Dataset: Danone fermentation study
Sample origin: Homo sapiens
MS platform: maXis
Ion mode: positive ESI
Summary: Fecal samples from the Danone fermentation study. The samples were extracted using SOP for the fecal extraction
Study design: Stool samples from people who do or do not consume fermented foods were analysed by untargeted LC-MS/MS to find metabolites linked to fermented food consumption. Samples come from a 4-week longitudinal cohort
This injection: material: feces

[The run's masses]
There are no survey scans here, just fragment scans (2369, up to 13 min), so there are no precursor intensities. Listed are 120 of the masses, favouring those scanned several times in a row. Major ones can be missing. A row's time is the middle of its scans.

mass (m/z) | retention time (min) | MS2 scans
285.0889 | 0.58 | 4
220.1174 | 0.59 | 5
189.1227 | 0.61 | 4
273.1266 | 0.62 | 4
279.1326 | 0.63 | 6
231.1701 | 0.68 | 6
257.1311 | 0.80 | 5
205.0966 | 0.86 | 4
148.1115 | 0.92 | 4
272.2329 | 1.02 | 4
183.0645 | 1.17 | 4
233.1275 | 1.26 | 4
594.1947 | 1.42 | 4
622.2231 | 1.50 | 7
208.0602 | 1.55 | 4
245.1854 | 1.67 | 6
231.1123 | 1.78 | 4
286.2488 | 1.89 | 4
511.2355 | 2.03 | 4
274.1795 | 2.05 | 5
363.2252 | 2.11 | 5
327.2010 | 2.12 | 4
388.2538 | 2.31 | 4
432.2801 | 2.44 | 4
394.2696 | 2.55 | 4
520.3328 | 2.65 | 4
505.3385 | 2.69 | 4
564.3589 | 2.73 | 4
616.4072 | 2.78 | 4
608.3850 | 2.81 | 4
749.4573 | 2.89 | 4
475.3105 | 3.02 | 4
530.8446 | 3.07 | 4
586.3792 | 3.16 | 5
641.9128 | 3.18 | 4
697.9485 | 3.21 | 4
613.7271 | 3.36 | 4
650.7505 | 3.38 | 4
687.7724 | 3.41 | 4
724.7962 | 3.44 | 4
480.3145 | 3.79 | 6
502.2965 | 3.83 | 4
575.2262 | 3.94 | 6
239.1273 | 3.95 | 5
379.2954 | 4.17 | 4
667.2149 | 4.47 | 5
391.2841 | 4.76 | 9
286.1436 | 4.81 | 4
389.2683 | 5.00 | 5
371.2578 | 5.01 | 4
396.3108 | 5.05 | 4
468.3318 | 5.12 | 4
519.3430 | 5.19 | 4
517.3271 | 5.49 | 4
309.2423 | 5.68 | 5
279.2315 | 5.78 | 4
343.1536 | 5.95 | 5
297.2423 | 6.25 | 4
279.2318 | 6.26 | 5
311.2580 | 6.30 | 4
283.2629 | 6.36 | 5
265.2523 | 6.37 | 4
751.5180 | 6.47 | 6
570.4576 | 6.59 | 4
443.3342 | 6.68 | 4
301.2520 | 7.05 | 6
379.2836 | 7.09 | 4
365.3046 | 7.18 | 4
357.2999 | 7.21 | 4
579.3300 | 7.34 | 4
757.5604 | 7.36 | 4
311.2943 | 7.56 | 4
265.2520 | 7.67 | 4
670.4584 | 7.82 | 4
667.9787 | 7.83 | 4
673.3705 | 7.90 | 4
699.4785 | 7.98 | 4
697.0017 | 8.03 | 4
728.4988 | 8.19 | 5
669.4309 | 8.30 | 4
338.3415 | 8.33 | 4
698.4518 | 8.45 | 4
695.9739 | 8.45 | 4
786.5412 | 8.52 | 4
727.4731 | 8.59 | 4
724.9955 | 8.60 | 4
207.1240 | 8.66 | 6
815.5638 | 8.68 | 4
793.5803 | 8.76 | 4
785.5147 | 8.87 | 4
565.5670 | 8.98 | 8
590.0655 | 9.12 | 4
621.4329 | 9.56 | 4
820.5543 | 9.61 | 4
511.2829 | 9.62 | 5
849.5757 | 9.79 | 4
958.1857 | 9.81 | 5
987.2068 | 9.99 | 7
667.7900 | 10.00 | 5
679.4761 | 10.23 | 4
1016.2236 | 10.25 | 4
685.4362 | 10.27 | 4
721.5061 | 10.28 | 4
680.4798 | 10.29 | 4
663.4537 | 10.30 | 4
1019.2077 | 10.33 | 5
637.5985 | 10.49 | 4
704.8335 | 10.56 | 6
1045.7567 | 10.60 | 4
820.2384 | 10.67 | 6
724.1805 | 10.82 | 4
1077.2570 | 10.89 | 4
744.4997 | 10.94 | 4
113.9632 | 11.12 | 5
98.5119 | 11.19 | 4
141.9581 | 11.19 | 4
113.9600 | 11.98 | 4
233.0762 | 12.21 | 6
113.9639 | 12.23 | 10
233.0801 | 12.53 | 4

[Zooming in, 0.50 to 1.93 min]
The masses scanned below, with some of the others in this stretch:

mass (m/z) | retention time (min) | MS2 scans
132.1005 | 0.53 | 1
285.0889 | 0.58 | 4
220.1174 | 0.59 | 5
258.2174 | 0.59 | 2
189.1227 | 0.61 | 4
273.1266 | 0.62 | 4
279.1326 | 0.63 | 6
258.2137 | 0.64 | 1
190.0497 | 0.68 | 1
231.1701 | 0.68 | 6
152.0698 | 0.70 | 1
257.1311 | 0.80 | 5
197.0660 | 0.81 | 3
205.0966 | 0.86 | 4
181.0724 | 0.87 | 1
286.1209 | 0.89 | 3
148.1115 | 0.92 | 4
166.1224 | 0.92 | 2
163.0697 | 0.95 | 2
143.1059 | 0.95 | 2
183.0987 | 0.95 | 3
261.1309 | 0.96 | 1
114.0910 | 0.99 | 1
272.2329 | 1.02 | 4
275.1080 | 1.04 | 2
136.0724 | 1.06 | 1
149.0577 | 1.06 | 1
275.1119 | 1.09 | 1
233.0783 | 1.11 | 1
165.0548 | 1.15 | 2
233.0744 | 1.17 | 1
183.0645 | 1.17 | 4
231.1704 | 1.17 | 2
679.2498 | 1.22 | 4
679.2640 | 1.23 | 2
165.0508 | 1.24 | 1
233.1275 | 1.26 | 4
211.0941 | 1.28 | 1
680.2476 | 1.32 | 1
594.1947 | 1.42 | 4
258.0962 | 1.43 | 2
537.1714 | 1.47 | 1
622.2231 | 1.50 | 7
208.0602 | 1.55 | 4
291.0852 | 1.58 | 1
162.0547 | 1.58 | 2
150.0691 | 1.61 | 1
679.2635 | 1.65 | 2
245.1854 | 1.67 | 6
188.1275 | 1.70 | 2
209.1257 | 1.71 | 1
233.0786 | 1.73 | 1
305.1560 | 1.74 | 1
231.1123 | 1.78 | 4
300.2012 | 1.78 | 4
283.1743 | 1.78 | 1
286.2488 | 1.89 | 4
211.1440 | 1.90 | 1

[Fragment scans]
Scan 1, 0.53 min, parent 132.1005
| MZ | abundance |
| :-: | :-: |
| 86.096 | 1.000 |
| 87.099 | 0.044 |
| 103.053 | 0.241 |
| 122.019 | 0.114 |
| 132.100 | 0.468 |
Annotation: By mass alone: 86.096 C5H12N+. Often a marker: 86.096 (leucine or isoleucine immonium); isomers are possible.

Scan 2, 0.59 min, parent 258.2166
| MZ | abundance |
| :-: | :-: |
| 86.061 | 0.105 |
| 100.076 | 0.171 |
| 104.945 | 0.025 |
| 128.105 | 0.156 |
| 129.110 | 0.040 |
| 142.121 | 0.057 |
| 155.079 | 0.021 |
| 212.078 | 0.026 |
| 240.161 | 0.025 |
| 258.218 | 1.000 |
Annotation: By mass alone: 100.076 C5H10NO+, 86.061 C4H8NO+.

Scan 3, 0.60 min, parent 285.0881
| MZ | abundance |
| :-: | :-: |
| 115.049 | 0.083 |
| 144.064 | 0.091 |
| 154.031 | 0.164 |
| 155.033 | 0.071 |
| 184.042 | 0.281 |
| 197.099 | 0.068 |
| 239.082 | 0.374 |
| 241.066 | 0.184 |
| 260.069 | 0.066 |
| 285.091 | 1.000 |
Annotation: Neutral losses: CH2O2 to 239.082. By mass alone: 144.064 C6H10NO3+.

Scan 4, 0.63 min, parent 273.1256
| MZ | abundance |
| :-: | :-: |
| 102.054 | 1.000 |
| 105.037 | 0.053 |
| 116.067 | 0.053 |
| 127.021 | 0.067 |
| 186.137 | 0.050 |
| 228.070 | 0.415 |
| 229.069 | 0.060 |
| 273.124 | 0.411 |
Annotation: Ion C12H21N2O3S+, likely [M+H]+ of C12H20N2O3S; structure open. This scan alone may not settle the call. Estimated probability 0.72.
Possible structures for C12H20N2O3S [M+H]+ (probability): CN(C)Cc1ccc(CSCCNC(=O)CO)o1: 0.33; other: 0.67
Fragment ions: 273.124 C12H21N2O3S+ precursor; 127.021 C6H7OS+; 105.037 C4H9OS+; 102.054 C4H8NO2+

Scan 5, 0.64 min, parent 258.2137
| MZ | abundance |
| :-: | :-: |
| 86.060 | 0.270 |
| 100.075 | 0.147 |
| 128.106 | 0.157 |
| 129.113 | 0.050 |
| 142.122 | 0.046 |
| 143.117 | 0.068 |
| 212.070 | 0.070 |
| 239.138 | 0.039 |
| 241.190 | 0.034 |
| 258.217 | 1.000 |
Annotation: No confident match or formula.

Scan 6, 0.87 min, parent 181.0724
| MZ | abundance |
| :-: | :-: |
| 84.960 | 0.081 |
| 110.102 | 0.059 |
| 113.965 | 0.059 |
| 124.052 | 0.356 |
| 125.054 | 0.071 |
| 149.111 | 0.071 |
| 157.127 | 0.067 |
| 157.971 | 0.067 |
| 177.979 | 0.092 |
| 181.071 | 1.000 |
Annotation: Tentative composition C7H9N4O2+. This scan alone may not settle the call.

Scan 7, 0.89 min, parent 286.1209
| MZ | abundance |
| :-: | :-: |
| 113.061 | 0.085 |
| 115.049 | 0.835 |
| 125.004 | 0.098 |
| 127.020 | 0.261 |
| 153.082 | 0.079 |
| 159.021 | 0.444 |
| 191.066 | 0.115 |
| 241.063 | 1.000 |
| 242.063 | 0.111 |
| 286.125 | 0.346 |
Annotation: Neutral losses: C2H7N to 241.063.

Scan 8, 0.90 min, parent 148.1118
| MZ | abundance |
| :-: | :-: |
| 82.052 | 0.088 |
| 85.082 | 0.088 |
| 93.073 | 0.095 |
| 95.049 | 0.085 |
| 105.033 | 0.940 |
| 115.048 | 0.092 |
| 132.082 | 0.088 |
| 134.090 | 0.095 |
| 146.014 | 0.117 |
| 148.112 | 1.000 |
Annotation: Tentative composition C10H14N+.

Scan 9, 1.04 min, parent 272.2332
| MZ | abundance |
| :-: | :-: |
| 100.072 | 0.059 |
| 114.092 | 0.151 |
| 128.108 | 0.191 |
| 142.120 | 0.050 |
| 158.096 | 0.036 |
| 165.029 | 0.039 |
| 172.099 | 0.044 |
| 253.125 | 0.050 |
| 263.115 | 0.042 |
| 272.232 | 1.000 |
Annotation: No annotation.

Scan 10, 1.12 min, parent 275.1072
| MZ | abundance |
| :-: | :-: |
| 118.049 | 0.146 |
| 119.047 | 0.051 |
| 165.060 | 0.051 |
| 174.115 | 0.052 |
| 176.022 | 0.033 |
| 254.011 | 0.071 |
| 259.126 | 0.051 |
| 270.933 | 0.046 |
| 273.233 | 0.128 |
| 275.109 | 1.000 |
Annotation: By mass alone: 118.049 C4H8NO3+.

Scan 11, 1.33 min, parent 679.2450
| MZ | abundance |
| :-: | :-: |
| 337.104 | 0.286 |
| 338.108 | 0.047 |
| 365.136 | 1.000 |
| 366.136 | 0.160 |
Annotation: Tentative composition C35H35N8O5S+. This scan alone may not settle the call. Estimated probability 0.73.
Possible structures for C35H34N8O5S [M+H]+ (probability): [C-]#[N+]C(=Cc1cc2c(s1)-c1ccc(N(C)CCOC(=O)NCc3ccc(COc4nc(N)nc5nc[nH]c45)cc3)cc1C2(C)C)C(=O)OC: 0.19; COC(=O)C(C#N)=Cc1cc2c(s1)-c1ccc(N(C)CCOC(=O)NCc3ccc(COc4nc(N)nc5nc[nH]c45)cc3)cc1C2(C)C: 0.11; other: 0.70

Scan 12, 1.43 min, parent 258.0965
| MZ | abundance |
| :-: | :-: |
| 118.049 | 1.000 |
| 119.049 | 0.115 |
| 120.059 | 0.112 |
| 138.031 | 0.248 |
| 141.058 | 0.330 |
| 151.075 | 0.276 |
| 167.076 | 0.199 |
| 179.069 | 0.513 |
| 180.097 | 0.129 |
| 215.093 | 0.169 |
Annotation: Ion C11H16NO6+, likely [M+H]+ of C11H15NO6; structure open. Estimated probability 0.83.
Possible structures for C11H15NO6 [M+H]+ (probability): [2-hydroxy-3-(4-hydroxy-2-methoxyphenoxy)propyl] carbamate, COc1cc(O)ccc1OCC(O)COC(N)=O: 0.32; COc1c(O)cccc1OCC(O)COC(N)=O (in silico): 0.05; other: 0.63
Fragment ions: 179.069 C10H11O3+ (CH5NO3 lost); 151.075 C9H11O2+; 138.031 C7H6O3+•; 118.049 C4H8NO3+

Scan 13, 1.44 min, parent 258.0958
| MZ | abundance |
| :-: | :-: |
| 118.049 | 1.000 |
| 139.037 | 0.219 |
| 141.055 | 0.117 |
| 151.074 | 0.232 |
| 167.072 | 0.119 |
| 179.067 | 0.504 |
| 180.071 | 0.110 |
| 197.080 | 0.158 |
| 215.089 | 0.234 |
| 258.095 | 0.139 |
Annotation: Ion C11H16NO6+, likely [M+H]+ of C11H15NO6; structure open. This scan alone may not settle the call. Estimated probability 0.78.
Possible structures for C11H15NO6 [M+H]+ (probability): [2-hydroxy-3-(4-hydroxy-2-methoxyphenoxy)propyl] carbamate, COc1cc(O)ccc1OCC(O)COC(N)=O: 0.26; COc1c(O)cccc1OCC(O)COC(N)=O (in silico): 0.04; other: 0.70
Fragment ions: 258.095 C11H16NO6+ precursor; 197.080 C10H13O4+ (CH3NO2 lost); 151.074 C9H11O2+; 118.049 C4H8NO3+

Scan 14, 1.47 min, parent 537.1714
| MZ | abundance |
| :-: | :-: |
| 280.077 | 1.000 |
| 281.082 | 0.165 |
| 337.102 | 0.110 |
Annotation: Tentative composition C22H30N2NaO12+. Another ion of the same compound would help confirm this. Estimated probability 0.76.
Fragment ions: 280.077 C11H15NNaO6+

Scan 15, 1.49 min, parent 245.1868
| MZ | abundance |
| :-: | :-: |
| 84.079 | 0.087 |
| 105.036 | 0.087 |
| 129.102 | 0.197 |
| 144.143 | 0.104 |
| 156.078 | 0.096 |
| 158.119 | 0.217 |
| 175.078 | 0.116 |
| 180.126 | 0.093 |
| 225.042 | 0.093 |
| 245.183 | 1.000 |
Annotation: By mass alone: 129.102 C6H13N2O+.

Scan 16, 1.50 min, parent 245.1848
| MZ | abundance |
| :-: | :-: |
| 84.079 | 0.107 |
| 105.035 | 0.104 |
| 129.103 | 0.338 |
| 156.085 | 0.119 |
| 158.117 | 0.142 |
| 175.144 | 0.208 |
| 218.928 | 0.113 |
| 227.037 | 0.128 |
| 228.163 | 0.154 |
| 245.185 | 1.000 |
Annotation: Tentative composition C12H25N2O3+.

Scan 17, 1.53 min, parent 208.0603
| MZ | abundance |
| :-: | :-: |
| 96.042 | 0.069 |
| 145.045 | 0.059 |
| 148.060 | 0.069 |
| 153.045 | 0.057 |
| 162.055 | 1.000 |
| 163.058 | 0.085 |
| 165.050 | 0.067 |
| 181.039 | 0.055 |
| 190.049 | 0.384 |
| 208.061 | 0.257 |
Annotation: Ion C10H10NO4+, likely [M+H]+ of C10H9NO4; structure open. This scan alone may not settle the call. Estimated probability 0.88.
Fragment ions: 208.061 C10H10NO4+ precursor; 190.049 C10H8NO3+ (H2O lost); 162.055 C9H8NO2+ (CH2O2 lost)

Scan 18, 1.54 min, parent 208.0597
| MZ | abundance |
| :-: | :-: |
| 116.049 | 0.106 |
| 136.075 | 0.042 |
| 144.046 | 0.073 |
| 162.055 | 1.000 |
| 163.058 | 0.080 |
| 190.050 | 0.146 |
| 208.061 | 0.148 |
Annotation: Tentative composition C10H10NO4+. This scan alone may not settle the call. Estimated probability 0.88.
Fragment ions: 208.061 C10H10NO4+ precursor; 162.055 C9H8NO2+ (CH2O2 lost); 136.075 C8H10NO+ (C2O3 lost); 116.049 C8H6N+ (C2H4O4 lost)

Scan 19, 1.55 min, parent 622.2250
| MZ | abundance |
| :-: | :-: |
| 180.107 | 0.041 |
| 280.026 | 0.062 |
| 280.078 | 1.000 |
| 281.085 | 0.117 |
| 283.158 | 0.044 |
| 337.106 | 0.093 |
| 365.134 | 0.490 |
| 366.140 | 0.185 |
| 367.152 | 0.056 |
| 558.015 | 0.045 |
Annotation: Tentative composition C31H37NNaO11+. Estimated probability 0.56.
Fragment ions: 367.152 C22H23O5+; 365.134 C20H22NaO5+; 337.106 C20H17O5+; 281.085 C10H17O9+; 280.078 C11H15NNaO6+; 280.026 C6H11NNaO10+

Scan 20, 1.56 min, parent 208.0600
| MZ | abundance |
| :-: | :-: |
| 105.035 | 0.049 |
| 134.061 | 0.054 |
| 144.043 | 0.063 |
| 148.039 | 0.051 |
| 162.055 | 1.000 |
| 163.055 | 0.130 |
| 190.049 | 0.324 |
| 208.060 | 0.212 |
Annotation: Ion C10H10NO4+, likely [M+H]+ of C10H9NO4; structure open. This scan alone may not settle the call. Estimated probability 0.88.
Fragment ions: 208.060 C10H10NO4+ precursor; 190.049 C10H8NO3+ (H2O lost); 162.055 C9H8NO2+ (CH2O2 lost); 148.039 C8H6NO2+ (C2H4O2 lost)

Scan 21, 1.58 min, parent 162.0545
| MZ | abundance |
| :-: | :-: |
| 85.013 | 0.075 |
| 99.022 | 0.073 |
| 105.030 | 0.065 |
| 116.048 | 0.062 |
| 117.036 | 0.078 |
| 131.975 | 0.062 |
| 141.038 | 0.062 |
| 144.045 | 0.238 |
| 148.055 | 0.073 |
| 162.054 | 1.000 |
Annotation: Ion C9H8NO2+, likely [M+H]+ of C9H7NO2; structure open.

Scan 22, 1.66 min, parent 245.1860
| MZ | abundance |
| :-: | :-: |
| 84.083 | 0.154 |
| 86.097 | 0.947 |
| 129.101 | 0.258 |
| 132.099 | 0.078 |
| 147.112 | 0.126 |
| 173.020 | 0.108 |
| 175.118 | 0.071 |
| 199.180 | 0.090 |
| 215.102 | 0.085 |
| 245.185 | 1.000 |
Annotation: Ion C12H25N2O3+, likely [M+H]+ of C12H24N2O3; structure open. Estimated probability 0.90. Likely class: Carboxylic acids and derivatives.
Possible structures for C12H24N2O3 [M+H]+ (probability): Leucylleucine, CC(C)CC(N)C(=O)NC(CC(C)C)C(=O)O: 0.10; H-Leu-Ile-OH, CCC(C)C(NC(=O)C(N)CC(C)C)C(=O)O: 0.05; other: 0.85
Fragment ions: 199.180 C11H23N2O+ (CH2O2 lost); 147.112 C6H15N2O2+ (C6H10O lost); 86.097 C5H12N+

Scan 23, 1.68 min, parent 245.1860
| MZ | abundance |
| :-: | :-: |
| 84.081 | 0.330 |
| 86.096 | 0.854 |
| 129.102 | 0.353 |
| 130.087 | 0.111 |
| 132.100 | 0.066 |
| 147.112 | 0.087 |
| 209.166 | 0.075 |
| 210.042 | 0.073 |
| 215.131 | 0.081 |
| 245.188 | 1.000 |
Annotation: Candidate ion formulas, none certain: C12H25N2O3+ 0.80. Top candidate: [M+H]+ of C12H24N2O3. Assuming C12H25N2O3+: fragment formulas: 147.112 C6H15N2O2+, 129.102 C6H13N2O+, 86.096 C5H12N+, 84.081 C5H10N+. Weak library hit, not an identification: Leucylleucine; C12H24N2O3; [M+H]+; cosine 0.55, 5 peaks.

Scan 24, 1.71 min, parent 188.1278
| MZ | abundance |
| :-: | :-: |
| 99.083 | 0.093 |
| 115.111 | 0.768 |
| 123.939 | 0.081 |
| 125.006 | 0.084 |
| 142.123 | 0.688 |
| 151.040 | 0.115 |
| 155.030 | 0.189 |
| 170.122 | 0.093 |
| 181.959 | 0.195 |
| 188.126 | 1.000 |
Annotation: Neutral losses: CH2O2 to 142.123.

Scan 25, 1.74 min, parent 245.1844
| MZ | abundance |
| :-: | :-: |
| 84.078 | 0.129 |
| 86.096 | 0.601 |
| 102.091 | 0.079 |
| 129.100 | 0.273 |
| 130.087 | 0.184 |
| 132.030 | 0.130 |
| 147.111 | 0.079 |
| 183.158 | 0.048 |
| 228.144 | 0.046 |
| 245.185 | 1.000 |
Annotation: Composition C12H25N2O3+; not identified further. This scan alone may not settle the call.

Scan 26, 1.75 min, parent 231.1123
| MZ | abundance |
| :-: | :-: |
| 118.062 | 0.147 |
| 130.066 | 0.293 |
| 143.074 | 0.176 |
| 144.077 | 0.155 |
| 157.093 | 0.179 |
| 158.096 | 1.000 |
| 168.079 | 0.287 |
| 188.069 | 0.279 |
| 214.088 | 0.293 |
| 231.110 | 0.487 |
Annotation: Composition C13H15N2O2+; not identified further. This scan alone may not settle the call.

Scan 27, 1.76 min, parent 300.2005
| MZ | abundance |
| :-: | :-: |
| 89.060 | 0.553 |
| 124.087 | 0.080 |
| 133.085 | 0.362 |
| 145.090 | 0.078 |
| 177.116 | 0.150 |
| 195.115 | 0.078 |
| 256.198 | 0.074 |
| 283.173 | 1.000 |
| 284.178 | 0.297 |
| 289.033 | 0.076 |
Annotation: Tentatively Hexaethylene glycol, OCCOCCOCCOCCOCCOCCO (C12H26O7, [M+NH4]+). This scan alone may not settle the call. Estimated probability 0.54.
Possible structures for C12H26O7 [M+NH4]+ (probability): Hexaethylene glycol, OCCOCCOCCOCCOCCOCCO: 0.54; other: 0.46
Fragment ions: 283.173 C12H27O7+ (NH3 lost); 133.085 C6H13O3+

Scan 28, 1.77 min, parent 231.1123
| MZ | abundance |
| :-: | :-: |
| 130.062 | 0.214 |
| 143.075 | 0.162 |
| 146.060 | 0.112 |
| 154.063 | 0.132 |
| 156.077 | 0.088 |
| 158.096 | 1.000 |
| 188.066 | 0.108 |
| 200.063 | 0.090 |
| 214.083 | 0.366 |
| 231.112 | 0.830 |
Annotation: [M+H]+ of C13H14N2O2, probably Tetrahydroharman-3-carboxylic acid, CC1NC(C(=O)O)Cc2c1[nH]c1ccccc21. Estimated probability 0.77. Likely class: Harmala alkaloids. This scan alone may not settle the call.
Possible structures for C13H14N2O2 [M+H]+ (probability): Tetrahydroharman-3-carboxylic acid, CC1NC(C(=O)O)Cc2c1[nH]c1ccccc21: 0.77; other: 0.23
Fragment ions: 231.112 C13H15N2O2+ precursor; 158.096 C11H12N+ (C2H3NO2 lost); 146.060 C9H8NO+ (C4H7NO lost)

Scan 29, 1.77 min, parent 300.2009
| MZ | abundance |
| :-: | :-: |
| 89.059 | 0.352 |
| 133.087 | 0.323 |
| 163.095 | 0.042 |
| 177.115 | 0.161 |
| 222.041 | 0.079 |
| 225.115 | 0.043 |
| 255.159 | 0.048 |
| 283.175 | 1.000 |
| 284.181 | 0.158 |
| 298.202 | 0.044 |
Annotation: Tentative composition C12H30NO7+. Estimated probability 0.88.
Fragment ions: 283.175 C12H27O7+ (NH3 lost); 163.095 C7H15O4+; 89.059 C4H9O2+

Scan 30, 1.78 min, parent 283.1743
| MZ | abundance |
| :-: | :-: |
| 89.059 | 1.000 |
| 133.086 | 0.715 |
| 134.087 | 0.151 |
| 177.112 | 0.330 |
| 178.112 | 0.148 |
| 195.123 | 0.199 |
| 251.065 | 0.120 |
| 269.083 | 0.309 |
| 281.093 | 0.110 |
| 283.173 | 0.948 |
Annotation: Appears at about the same time as scan 27, and the two masses fit one molecule, C12H26O7, as [M+NH4]+ there and [M+H]+ here. Tentatively Hexaethylene glycol, OCCOCCOCCOCCOCCOCCO (C12H26O7, [M+H]+). Estimated probability 0.56.
Possible structures for C12H26O7 [M+H]+ (probability): Hexaethylene glycol, OCCOCCOCCOCCOCCOCCO: 0.56; other: 0.44
Fragment ions: 283.173 C12H27O7+ precursor; 177.112 C8H17O4+; 133.086 C6H13O3+; 89.059 C4H9O2+

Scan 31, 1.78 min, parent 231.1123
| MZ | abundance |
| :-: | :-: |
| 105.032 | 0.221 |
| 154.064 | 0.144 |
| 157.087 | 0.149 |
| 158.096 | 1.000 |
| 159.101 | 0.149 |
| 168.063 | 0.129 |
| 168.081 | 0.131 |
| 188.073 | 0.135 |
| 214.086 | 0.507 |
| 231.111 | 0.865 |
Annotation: Ion C13H15N2O2+, likely [M+H]+ of C13H14N2O2; structure open. Estimated probability 0.77.
Possible structures for C13H14N2O2 [M+H]+ (probability): Tetrahydroharman-3-carboxylic acid, CC1NC(C(=O)O)Cc2c1[nH]c1ccccc21: 0.45; other: 0.55
Fragment ions: 231.111 C13H15N2O2+ precursor; 214.086 C13H12NO2+ (NH3 lost); 168.081 C12H10N+ (CH5NO2 lost); 158.096 C11H12N+ (C2H3NO2 lost); 105.032 C7H5O+

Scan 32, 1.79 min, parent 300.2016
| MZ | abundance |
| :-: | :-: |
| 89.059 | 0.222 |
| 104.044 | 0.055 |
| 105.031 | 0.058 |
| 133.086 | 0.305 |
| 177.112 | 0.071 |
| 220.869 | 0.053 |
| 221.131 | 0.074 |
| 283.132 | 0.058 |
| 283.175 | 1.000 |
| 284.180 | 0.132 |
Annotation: Tentatively Hexaethylene glycol, OCCOCCOCCOCCOCCOCCO (C12H26O7, [M+NH4]+). This scan alone may not settle the call. Estimated probability 0.54.
Possible structures for C12H26O7 [M+NH4]+ (probability): Hexaethylene glycol, OCCOCCOCCOCCOCCOCCO: 0.54; other: 0.46
Fragment ions: 283.175 C12H27O7+ (NH3 lost); 133.086 C6H13O3+; 89.059 C4H9O2+

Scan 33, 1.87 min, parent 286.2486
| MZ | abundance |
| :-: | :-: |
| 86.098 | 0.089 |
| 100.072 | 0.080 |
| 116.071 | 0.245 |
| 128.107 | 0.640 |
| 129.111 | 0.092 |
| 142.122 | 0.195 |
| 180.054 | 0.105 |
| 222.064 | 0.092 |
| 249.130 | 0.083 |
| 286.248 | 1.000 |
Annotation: Ion C15H32N3O2+, likely [M+H]+ of C15H31N3O2; structure open. This scan alone may not settle the call. Estimated probability 0.75.
Fragment ions: 286.248 C15H32N3O2+ precursor; 142.122 C8H16NO+; 128.107 C7H14NO+; 116.071 C5H10NO2+

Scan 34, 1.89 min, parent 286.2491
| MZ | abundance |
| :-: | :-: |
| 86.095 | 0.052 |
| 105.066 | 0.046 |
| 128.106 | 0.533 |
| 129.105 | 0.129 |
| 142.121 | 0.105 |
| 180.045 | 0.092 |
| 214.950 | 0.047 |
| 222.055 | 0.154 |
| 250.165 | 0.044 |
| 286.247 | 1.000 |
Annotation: Ion C15H32N3O2+, likely [M+H]+ of C15H31N3O2; structure open. This scan alone may not settle the call. Estimated probability 0.75.
Fragment ions: 286.247 C15H32N3O2+ precursor; 142.121 C8H16NO+; 128.106 C7H14NO+; 105.066 C3H9N2O2+; 86.095 C5H12N+

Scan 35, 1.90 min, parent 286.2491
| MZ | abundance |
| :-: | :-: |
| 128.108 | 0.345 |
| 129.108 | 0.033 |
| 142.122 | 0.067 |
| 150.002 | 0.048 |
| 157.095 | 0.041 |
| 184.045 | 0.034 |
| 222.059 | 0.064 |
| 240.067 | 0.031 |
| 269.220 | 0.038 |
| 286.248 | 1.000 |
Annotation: Tentative composition C15H32N3O2+. This scan alone may not settle the call.

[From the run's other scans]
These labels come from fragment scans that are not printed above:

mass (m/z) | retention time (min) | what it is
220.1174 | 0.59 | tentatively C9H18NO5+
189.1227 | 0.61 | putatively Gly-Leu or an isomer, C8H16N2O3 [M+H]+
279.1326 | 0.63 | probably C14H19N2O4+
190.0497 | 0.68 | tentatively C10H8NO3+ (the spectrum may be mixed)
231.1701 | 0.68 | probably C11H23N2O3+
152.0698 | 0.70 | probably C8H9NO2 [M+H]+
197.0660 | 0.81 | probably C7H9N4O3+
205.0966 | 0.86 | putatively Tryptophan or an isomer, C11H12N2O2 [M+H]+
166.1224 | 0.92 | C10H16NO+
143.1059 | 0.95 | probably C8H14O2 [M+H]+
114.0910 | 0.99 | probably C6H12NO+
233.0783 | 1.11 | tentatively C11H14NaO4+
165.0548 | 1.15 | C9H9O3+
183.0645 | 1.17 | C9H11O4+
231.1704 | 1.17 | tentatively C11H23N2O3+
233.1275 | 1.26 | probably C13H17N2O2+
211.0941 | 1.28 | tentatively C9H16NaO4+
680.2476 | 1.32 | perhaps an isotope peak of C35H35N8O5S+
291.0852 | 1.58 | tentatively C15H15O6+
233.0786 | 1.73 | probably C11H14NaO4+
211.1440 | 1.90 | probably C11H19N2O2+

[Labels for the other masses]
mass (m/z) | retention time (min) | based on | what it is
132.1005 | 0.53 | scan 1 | no label
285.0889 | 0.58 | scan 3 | no label
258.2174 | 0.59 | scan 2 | no label
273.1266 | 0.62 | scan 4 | probably C12H20N2O3S [M+H]+
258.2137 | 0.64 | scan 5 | no label
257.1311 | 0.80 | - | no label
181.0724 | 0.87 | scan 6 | tentatively C7H9N4O2+
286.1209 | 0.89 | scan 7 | no label
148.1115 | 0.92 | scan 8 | tentatively C10H14N+
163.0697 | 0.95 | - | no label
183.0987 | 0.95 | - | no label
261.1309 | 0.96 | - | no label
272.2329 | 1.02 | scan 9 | no label
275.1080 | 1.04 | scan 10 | no label
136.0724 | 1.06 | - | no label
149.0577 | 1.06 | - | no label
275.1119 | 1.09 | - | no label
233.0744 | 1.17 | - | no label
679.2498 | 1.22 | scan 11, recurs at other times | tentatively C35H35N8O5S+ (perhaps background, or a peak's tail)
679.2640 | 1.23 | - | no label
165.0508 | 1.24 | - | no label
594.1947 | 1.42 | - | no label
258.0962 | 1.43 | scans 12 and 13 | probably C11H15NO6 [M+H]+
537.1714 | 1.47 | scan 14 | tentatively C22H30N2NaO12+
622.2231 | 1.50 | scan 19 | tentatively C31H37NNaO11+
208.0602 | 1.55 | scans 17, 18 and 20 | probably C10H9NO4 [M+H]+
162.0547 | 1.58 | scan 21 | probably C9H7NO2 [M+H]+
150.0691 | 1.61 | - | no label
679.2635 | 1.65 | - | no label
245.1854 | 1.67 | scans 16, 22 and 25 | probably C12H24N2O3 [M+H]+
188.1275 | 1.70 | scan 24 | no label
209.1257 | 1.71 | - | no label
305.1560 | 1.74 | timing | probably [M+Na]+ of the molecule that gives 283.1743 (tentatively Hexaethylene glycol), usually a lab contaminant
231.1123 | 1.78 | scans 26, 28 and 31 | likely Tetrahydroharman-3-carboxylic acid, C13H14N2O2 [M+H]+
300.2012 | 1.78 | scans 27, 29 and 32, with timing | probably [M+NH4]+ of the molecule that gives 283.1743 (tentatively Hexaethylene glycol), usually a lab contaminant
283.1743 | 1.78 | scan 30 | tentatively Hexaethylene glycol, C12H26O7 [M+H]+, usually a lab contaminant
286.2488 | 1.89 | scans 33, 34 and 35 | probably C15H31N3O2 [M+H]+

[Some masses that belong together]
- At 1.78 min, 3 masses probably come from one molecule, tentatively Hexaethylene glycol (C12H26O7), usually a lab contaminant: 283.1743 [M+H]+, 305.1560 [M+Na]+ and 300.2012 [M+NH4]+.